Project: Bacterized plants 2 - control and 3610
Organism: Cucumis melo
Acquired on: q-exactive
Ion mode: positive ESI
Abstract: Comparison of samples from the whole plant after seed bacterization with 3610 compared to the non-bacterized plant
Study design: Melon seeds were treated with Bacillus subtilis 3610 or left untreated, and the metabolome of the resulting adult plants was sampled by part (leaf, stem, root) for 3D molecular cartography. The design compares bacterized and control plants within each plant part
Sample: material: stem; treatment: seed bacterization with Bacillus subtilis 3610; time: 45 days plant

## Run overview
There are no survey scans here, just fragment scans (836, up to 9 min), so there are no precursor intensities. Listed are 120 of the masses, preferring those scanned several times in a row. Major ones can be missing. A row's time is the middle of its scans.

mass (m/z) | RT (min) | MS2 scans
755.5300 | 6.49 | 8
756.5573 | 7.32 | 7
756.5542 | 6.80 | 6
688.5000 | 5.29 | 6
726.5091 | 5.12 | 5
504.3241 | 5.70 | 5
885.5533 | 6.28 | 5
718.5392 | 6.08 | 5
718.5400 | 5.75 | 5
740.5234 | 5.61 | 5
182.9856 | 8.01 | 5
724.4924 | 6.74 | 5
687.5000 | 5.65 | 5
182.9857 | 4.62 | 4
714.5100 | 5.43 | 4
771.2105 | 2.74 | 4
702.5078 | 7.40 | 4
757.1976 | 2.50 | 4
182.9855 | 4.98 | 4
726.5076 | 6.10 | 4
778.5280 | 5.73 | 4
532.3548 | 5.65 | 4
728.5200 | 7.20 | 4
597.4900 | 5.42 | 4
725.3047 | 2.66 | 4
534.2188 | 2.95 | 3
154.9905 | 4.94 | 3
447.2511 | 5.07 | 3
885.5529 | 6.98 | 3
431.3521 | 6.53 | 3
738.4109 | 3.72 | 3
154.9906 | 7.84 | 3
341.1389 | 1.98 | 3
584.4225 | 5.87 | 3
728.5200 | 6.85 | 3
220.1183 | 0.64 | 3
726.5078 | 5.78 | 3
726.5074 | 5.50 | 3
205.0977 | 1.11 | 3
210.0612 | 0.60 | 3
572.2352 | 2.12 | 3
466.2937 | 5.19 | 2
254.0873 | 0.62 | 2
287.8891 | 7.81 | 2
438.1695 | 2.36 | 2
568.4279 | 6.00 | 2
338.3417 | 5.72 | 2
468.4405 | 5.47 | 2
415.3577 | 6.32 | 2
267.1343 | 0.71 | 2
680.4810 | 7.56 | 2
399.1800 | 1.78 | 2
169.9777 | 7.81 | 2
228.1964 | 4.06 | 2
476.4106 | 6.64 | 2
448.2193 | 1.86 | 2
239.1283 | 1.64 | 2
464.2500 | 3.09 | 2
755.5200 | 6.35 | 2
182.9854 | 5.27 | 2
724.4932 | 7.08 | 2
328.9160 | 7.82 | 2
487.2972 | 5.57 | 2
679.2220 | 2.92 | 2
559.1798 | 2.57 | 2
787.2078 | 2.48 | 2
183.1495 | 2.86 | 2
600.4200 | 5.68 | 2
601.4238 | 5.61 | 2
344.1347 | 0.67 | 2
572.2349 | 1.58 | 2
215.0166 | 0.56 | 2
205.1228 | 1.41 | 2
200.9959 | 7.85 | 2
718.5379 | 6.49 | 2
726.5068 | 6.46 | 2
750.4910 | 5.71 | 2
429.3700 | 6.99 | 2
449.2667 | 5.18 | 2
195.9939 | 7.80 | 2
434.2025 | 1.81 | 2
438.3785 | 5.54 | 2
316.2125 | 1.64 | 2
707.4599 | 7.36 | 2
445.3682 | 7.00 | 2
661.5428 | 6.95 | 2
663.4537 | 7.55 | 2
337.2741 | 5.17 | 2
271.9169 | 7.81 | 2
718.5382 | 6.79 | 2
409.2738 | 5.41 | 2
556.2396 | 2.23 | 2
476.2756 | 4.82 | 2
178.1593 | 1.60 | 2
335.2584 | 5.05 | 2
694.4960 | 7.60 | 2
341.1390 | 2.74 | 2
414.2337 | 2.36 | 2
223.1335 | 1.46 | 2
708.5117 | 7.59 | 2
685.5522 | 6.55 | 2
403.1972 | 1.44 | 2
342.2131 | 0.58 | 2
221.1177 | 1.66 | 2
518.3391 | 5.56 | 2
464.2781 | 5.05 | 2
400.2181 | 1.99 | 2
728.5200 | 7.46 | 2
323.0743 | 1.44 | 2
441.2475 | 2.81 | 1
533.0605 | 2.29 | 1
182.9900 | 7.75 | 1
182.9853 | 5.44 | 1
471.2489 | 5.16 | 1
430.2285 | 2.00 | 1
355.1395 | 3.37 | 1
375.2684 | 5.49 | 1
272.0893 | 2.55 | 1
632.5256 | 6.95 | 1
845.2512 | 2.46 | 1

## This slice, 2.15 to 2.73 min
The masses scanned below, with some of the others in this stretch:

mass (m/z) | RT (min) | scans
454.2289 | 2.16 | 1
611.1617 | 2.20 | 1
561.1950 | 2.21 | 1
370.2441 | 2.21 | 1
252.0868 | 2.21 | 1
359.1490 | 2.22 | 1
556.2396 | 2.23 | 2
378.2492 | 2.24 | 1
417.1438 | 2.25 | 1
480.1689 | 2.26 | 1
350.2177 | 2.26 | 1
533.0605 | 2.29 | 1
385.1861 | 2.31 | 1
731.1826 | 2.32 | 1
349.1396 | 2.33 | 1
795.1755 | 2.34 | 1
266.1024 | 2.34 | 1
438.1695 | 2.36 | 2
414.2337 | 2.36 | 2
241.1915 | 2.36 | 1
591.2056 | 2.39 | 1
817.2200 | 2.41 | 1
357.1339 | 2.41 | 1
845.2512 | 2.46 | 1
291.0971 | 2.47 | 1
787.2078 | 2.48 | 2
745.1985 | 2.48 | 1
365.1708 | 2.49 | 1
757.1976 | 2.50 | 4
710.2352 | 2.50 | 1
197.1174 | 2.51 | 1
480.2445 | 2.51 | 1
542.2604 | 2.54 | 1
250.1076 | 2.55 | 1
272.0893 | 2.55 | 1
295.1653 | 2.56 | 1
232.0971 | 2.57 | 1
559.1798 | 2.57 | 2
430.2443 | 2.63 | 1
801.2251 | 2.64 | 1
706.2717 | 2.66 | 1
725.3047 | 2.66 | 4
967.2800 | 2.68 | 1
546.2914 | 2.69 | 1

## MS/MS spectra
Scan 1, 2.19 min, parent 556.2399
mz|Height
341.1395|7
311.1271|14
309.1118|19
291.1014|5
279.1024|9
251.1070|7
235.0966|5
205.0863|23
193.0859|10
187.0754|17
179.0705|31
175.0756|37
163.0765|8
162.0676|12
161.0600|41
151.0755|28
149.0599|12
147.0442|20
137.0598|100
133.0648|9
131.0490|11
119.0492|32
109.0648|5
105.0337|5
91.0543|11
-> Tentatively COc1cc(C(OC2OC(CO)C(O)C(O)C2O)C(CO)Oc2ccc(C=CCO)cc2OC)ccc1O or a related isomer (C26H34O12, [M+NH4]+). (p = 0.53).
Peak formulas, by exact mass:
  91.0543 C7H7+
  105.0337 C7H5O+
  109.0648 C7H9O+
  119.0492 C8H7O+
  131.0490 C9H7O+
  133.0648 C9H9O+
  137.0598 C8H9O2+
  147.0442 C9H7O2+
  149.0599 C9H9O2+
  151.0755 C9H11O2+
  161.0600 C10H9O2+
  162.0676 C10H10O2+•
  163.0765 C10H11O2+
  175.0756 C11H11O2+
  179.0705 C10H11O3+
  187.0754 C12H11O2+
  193.0859 C11H13O3+
  205.0863 C12H13O3+
  235.0966 C13H15O4+
  251.1070 C17H15O2+
  279.1024 C18H15O3+
  291.1014 C19H15O3+

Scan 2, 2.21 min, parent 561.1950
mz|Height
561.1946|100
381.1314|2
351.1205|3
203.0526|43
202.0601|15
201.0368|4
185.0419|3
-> Elutes with scan 1, and the two masses fit one molecule, C26H34O12, as [M+NH4]+ there and [M+Na]+ here. Tentatively COc1cc(C(OC2OC(CO)C(O)C(O)C2O)C(CO)Oc2ccc(C=CCO)cc2OC)ccc1O or a related isomer (C26H34O12, [M+Na]+). (p = 0.53). Likely class: Organooxygen compounds.
Structure candidates for C26H34O12 [M+Na]+, most likely first:
  COc1cc(C(OC2OC(CO)C(O)C(O)C2O)C(CO)Oc2ccc(C=CCO)cc2OC)ccc1O 0.23
  COc1ccc(C(OC2OC(CO)C(O)C(O)C2O)C(CO)Oc2ccc(C=CCO)cc2OC)cc1O 0.10
  Citrusin A, COc1cc(C=CCO)ccc1OC(CO)C(O)c1ccc(OC2OC(CO)C(O)C(O)C2O)c(OC)c1 0.06
  COc1cc(C(O)C(COC2OC(CO)C(O)C(O)C2O)Oc2ccc(C=CCO)cc2OC)ccc1O 0.05
  none of these 0.56
Peak formulas, by exact mass:
  185.0419 C6H10NaO5+
  201.0368 C6H10NaO6+
  202.0601 C10H11NaO3+•
  203.0526 C6H12NaO6+
  351.1205 C19H20NaO5+
  381.1314 C20H22NaO6+
  561.1946 C26H34NaO12+ (precursor)

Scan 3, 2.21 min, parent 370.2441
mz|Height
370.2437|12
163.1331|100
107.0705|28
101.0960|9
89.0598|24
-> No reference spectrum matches. Ranked ion formulas (unconfirmed): C16H36NO8+ 0.82. Top candidate: [M+NH4]+ of C16H32O8. If C16H36NO8+: peaks explained: 163.1331 C8H19O3+, 107.0705 C4H11O3+, 101.0960 C6H13O+, 89.0598 C4H9O2+.

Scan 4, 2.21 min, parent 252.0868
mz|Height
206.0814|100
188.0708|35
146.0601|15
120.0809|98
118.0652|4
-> Likely n-carboxyacetyl-d-phenylalanine, O=C(O)CC(=O)NC(Cc1ccccc1)C(=O)O (C12H13NO5, [M+H]+). (p = 0.75). Likely class: Carboxylic acids and derivatives.
Structure candidates for C12H13NO5 [M+H]+, most likely first:
  n-carboxyacetyl-d-phenylalanine, O=C(O)CC(=O)NC(Cc1ccccc1)C(=O)O 0.75
  none of these 0.25
Peak formulas, by exact mass:
  118.0652 C8H8N+
  120.0809 C8H10N+ phenylalanine immonium
  146.0601 C9H8NO+
  188.0708 C11H10NO2+ (loss of CH2O2 + H2O)
  206.0814 C11H12NO3+ (loss of CH2O2)

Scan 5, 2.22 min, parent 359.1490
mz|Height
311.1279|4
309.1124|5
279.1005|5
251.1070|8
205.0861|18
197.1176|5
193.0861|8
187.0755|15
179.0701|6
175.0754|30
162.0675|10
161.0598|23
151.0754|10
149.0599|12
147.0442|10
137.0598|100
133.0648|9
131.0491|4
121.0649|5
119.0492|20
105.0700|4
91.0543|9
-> [M+H-H2O]+ of C20H24O7; best candidate, uncertain: COc1cc(C(O)C(CO)Oc2ccc(C=CCO)cc2OC)ccc1O. (p = 0.59).
Structure candidates for C20H24O7 [M+H-H2O]+, most likely first:
  COc1cc(C(O)C(CO)Oc2ccc(C=CCO)cc2OC)ccc1O 0.59
  none of these 0.41
Peak formulas, by exact mass:
  91.0543 C7H7+
  105.0700 C8H9+
  119.0492 C8H7O+
  121.0649 C8H9O+
  131.0491 C9H7O+
  133.0648 C9H9O+
  137.0598 C8H9O2+
  147.0442 C9H7O2+
  149.0599 C9H9O2+
  151.0754 C9H11O2+
  161.0598 C10H9O2+
  175.0754 C11H11O2+
  179.0701 C10H11O3+
  187.0755 C12H11O2+
  193.0861 C11H13O3+
  197.1176 C11H17O3+
  205.0861 C12H13O3+
  251.1070 C17H15O2+
  309.1124 C19H17O4+
  311.1279 C19H19O4+ (loss of CH4O2)

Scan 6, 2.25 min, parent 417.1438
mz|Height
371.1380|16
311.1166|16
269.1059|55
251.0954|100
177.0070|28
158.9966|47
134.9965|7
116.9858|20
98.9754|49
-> Reads as metal adduct ion. (p = 0.65)

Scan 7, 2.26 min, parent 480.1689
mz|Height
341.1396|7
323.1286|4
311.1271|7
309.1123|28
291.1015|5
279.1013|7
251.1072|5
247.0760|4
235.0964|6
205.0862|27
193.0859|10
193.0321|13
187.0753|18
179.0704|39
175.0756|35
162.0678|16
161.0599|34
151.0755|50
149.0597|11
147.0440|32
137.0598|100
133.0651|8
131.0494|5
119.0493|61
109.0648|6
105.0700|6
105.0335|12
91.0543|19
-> Tentative composition C23H30NO8S+. (p = 0.79).
Peak formulas, by exact mass:
  91.0543 C7H7+
  105.0335 C7H5O+
  105.0700 C8H9+
  109.0648 C7H9O+
  119.0493 C8H7O+
  131.0494 C9H7O+
  133.0651 C9H9O+
  137.0598 C8H9O2+
  147.0440 C9H7O2+
  149.0597 C9H9O2+
  151.0755 C9H11O2+
  161.0599 C10H9O2+
  162.0678 C10H10O2+•
  175.0756 C11H11O2+
  179.0704 C10H11O3+
  187.0753 C12H11O2+
  193.0321 C10H9O2S+
  193.0859 C11H13O3+
  205.0862 C12H13O3+
  235.0964 C13H15O4+
  247.0760 C17H11O2+
  251.1072 C17H15O2+
  279.1013 C18H15O3+
  309.1123 C19H17O4+
  311.1271 C19H19O4+
  323.1286 C20H19O4+
  341.1396 C20H21O5+

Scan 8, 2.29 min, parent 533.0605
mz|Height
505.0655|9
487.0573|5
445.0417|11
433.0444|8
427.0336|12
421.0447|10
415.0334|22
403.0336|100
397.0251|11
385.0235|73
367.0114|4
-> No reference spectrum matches. Ranked ion formulas (unconfirmed): C20H21O15S+ 0.65. If C20H21O15S+: peaks explained: 505.0655 C19H21O14S+, 445.0417 C20H13O12+, 433.0444 C16H17O12S+, 427.0336 C17H15O11S+, 421.0447 C15H17O12S+, 415.0334 C16H15O11S+, 403.0336 C15H15O11S+, 397.0251 C12H13O15+, 385.0235 C15H13O10S+, 367.0114 C15H11O9S+.

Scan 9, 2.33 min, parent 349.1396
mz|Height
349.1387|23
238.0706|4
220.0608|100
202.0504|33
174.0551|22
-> Ion C17H21N2O6+, likely [M+H]+ of C17H20N2O6; structure open. (p = 0.81).
Peak formulas, by exact mass:
  174.0551 C10H8NO2+
  202.0504 C11H8NO3+
  220.0608 C11H10NO4+
  238.0706 C11H12NO5+
  349.1387 C17H21N2O6+ (precursor)

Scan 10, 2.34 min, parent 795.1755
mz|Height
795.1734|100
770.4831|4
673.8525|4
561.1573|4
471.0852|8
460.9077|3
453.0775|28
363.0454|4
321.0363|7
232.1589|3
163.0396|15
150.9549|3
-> Ion C36H36NaO19+, likely [M+Na]+ of C36H36O19; structure open.

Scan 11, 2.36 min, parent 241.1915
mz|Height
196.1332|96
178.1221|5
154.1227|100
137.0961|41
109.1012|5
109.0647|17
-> Ion C13H25N2O2+, likely [M+H]+ of C13H24N2O2; structure open. (p = 0.83).
Peak formulas, by exact mass:
  109.0647 C7H9O+
  109.1012 C8H13+
  137.0961 C9H13O+
  154.1227 C9H16NO+ (loss of C4H9NO)
  178.1221 C11H16NO+
  196.1332 C11H18NO2+ (loss of C2H7N)

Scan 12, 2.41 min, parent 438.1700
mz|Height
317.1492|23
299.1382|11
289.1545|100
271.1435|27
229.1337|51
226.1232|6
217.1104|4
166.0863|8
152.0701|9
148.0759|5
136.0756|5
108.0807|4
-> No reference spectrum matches. Ranked ion formulas (unconfirmed): C20H28N3O6S+ 0.68. Top candidate: [M+H]+ of C20H27N3O6S. If C20H28N3O6S+: assigned ions: 317.1492 C17H21N2O4+, 299.1382 C17H19N2O3+, 289.1545 C16H21N2O3+, 271.1435 C16H19N2O2+, 229.1337 C14H17N2O+, 226.1232 C15H16NO+, 166.0863 C9H12NO2+, 152.0701 C8H10NO2+, 148.0759 C9H10NO+, 136.0756 C8H10NO+, 108.0807 C7H10N+.

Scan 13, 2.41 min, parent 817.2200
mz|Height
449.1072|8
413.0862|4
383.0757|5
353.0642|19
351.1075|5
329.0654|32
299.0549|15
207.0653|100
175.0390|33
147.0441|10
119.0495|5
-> Tentatively 7-O-(6-sinapoylglucosyl)isoorientin, COc1cc(C=CC(=O)OCC2OC(Oc3cc4oc(-c5ccc(O)c(O)c5)cc(=O)c4c(O)c3C3OC(CO)C(O)C(O)C3O)C(O)C(O)C2O)cc(OC)c1O or a related isomer (C38H40O20, [M+H]+). (p = 0.53). Likely class: Flavonoids.
Structure candidates for C38H40O20 [M+H]+, most likely first:
  7-O-(6-sinapoylglucosyl)isoorientin, COc1cc(C=CC(=O)OCC2OC(Oc3cc4oc(-c5ccc(O)c(O)c5)cc(=O)c4c(O)c3C3OC(CO)C(O)C(O)C3O)C(O)C(O)C2O)cc(OC)c1O 0.27
  none of these 0.73
Peak formulas, by exact mass:
  119.0495 C8H7O+
  147.0441 C9H7O2+
  175.0390 C10H7O3+
  207.0653 C11H11O4+
  299.0549 C16H11O6+
  329.0654 C17H13O7+
  351.1075 C17H19O8+
  383.0757 C20H15O8+
  413.0862 C21H17O9+
  449.1072 C21H21O11+

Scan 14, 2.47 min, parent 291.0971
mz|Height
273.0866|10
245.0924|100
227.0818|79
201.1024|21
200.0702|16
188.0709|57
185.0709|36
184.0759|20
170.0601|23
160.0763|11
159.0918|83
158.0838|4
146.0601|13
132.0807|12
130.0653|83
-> [M+H]+ of C14H14N2O5; best candidate, uncertain: Malonyltryptophan, O=C(O)CC(=O)NC(Cc1c[nH]c2ccccc12)C(=O)O. (p = 0.68). Likely class: Carboxylic acids and derivatives.
Structure candidates for C14H14N2O5 [M+H]+, most likely first:
  Malonyltryptophan, O=C(O)CC(=O)NC(Cc1c[nH]c2ccccc12)C(=O)O 0.68
  none of these 0.32
Peak formulas, by exact mass:
  130.0653 C9H8N+
  132.0807 C9H10N+
  146.0601 C9H8NO+
  159.0918 C10H11N2+
  160.0763 C10H10NO+
  170.0601 C11H8NO+
  184.0759 C12H10NO+
  185.0709 C11H9N2O+
  188.0709 C11H10NO2+
  200.0702 C12H10NO2+ (loss of C2H5NO3)
  201.1024 C12H13N2O+ (loss of C2H2O4)
  227.0818 C13H11N2O2+ (loss of CH2O2 + H2O)
  245.0924 C13H13N2O3+ (loss of CH2O2)
  273.0866 C14H13N2O4+ (loss of H2O)

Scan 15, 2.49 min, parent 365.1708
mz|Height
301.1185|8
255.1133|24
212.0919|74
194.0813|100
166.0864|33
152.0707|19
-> Tentative composition C18H25N2O6+. (p = 0.84).
Peak formulas, by exact mass:
  152.0707 C8H10NO2+
  166.0864 C9H12NO2+
  194.0813 C10H12NO3+
  212.0919 C10H14NO4+
  255.1133 C15H15N2O2+
  301.1185 C16H17N2O4+

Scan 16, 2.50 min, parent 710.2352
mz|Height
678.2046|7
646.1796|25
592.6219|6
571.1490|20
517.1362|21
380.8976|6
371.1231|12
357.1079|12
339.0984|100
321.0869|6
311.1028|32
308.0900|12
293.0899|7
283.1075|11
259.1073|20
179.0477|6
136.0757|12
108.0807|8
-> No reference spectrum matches. Ranked ion formulas (unconfirmed): C36H37N3NaO11+ 0.21. By mass alone: 136.0757 C8H10NO+, 108.0807 C7H10N+.

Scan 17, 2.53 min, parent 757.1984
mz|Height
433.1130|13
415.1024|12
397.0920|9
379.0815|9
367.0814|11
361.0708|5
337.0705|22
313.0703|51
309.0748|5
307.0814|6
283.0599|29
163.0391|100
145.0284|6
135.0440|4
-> Tentatively O=C(C=Cc1ccc(O)c(O)c1)OCC1OC(OC2C(c3c(O)cc4oc(-c5ccc(O)cc5)cc(=O)c4c3O)OC(CO)C(O)C2O)C(O)C(O)C1O or a related isomer (C36H36O18, [M+H]+). (p = 0.53). Likely class: Flavonoids.
Structure candidates for C36H36O18 [M+H]+, most likely first:
  O=C(C=Cc1ccc(O)c(O)c1)OCC1OC(OC2C(c3c(O)cc4oc(-c5ccc(O)cc5)cc(=O)c4c3O)OC(CO)C(O)C2O)C(O)C(O)C1O 0.23
  Isovitexin 7-O-(6'''-caffeoyl)-glucopyranoside, O=C(C=Cc1ccc(O)c(O)c1)OCC1OC(Oc2cc3oc(-c4ccc(O)cc4)cc(=O)c3c(O)c2C2OC(CO)C(O)C(O)C2O)C(O)C(O)C1O 0.08
  none of these 0.69
Peak formulas, by exact mass:
  135.0440 C8H7O2+
  145.0284 C9H5O2+
  163.0391 C9H7O3+
  283.0599 C16H11O5+
  307.0814 C15H15O7+
  309.0748 C18H13O5+
  313.0703 C17H13O6+
  337.0705 C19H13O6+
  361.0708 C21H13O6+
  367.0814 C20H15O7+
  379.0815 C21H15O7+
  397.0920 C21H17O8+
  415.1024 C21H19O9+
  433.1130 C21H21O10+

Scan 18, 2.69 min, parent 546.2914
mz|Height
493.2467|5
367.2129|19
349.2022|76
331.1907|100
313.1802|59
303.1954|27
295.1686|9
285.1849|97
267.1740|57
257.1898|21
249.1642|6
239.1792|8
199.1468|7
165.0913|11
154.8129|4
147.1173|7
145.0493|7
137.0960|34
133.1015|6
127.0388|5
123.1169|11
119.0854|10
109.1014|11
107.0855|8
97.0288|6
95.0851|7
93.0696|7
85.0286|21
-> Ion C26H44NO11+, likely [M+NH4]+ of C26H40O11; structure open. (p = 0.98).
Peak formulas, by exact mass:
  85.0286 C4H5O2+
  93.0696 C7H9+
  95.0851 C7H11+
  97.0288 C5H5O2+
  107.0855 C8H11+
  109.1014 C8H13+
  119.0854 C9H11+
  123.1169 C9H15+
  127.0388 C6H7O3+
  133.1015 C10H13+
  137.0960 C9H13O+
  145.0493 C6H9O4+
  147.1173 C11H15+
  165.0913 C10H13O2+
  239.1792 C18H23+
  249.1642 C19H21+
  257.1898 C18H25O+
  267.1740 C19H23O+
  285.1849 C19H25O2+
  295.1686 C20H23O2+
  303.1954 C19H27O3+
  349.2022 C20H29O5+
  367.2129 C20H31O6+

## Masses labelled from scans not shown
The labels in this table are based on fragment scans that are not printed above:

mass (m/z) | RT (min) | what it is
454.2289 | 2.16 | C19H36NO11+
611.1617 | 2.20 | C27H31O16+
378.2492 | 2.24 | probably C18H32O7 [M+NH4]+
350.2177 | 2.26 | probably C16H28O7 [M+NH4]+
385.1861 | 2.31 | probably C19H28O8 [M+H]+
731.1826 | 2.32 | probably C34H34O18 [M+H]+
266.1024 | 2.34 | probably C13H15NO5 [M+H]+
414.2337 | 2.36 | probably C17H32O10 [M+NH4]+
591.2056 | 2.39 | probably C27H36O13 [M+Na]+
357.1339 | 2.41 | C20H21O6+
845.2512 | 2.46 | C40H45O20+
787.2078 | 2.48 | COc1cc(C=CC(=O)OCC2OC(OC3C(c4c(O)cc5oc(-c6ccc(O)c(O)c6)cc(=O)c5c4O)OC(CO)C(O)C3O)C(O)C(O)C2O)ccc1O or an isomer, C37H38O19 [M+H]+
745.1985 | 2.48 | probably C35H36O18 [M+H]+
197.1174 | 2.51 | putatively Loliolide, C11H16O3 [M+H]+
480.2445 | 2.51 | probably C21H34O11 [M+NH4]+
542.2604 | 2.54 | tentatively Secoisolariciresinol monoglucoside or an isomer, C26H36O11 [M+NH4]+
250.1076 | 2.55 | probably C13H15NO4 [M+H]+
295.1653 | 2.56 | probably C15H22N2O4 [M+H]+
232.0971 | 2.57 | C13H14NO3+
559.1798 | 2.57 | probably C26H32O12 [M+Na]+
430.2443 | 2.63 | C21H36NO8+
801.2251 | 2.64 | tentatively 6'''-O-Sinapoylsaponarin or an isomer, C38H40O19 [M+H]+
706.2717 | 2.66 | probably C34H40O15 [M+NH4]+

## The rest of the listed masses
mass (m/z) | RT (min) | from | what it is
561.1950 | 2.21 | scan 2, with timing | probably [M+Na]+ of the molecule that gives 556.2396 (C26H34O12)
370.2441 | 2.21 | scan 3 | no label
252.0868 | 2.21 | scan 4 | likely n-carboxyacetyl-d-phenylalanine, C12H13NO5 [M+H]+
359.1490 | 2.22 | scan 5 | tentatively COc1cc(C(O)C(CO)Oc2ccc(C=CCO)cc2OC)ccc1O, C20H24O7 [M+H-H2O]+
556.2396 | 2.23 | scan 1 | tentatively COc1cc(C(OC2OC(CO)C(O)C(O)C2O)C(CO)Oc2ccc(C=CCO)cc2OC)ccc1O or an isomer, C26H34O12 [M+NH4]+
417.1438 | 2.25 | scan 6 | probably a metal adduct ion
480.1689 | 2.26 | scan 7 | tentatively C23H30NO8S+
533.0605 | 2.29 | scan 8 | no label
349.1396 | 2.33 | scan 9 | probably C17H20N2O6 [M+H]+
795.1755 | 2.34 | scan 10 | probably C36H36O19 [M+Na]+
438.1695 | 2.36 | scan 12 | no label
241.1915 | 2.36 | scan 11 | probably C13H24N2O2 [M+H]+
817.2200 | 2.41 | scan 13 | tentatively 7-O-(6-sinapoylglucosyl)isoorientin or an isomer, C38H40O20 [M+H]+
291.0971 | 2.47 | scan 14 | tentatively Malonyltryptophan, C14H14N2O5 [M+H]+
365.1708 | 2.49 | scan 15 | tentatively C18H25N2O6+
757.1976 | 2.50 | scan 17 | tentatively O=C(C=Cc1ccc(O)c(O)c1)OCC1OC(OC2C(c3c(O)cc4oc(-c5ccc(O)cc5)cc(=O)c4c3O)OC(CO)C(O)C2O)C(O)C(O)C1O or an isomer, C36H36O18 [M+H]+
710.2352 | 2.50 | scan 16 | no label
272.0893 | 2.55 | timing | probably [M+Na]+ of the molecule that gives 250.1076 (C13H15NO4)
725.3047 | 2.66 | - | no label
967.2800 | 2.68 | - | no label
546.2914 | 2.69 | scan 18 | probably C26H40O11 [M+NH4]+

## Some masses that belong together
- At 2.23 min, 2 masses probably come from one molecule, tentatively COc1cc(C(OC2OC(CO)C(O)C(O)C2O)C(CO)Oc2ccc(C=CCO)cc2OC)ccc1O or an isomer (C26H34O12): 556.2396 [M+NH4]+ and 561.1950 [M+Na]+.
- At 2.55 min, 2 masses probably come from one molecule, C13H15NO4: 250.1076 [M+H]+ and 272.0893 [M+Na]+.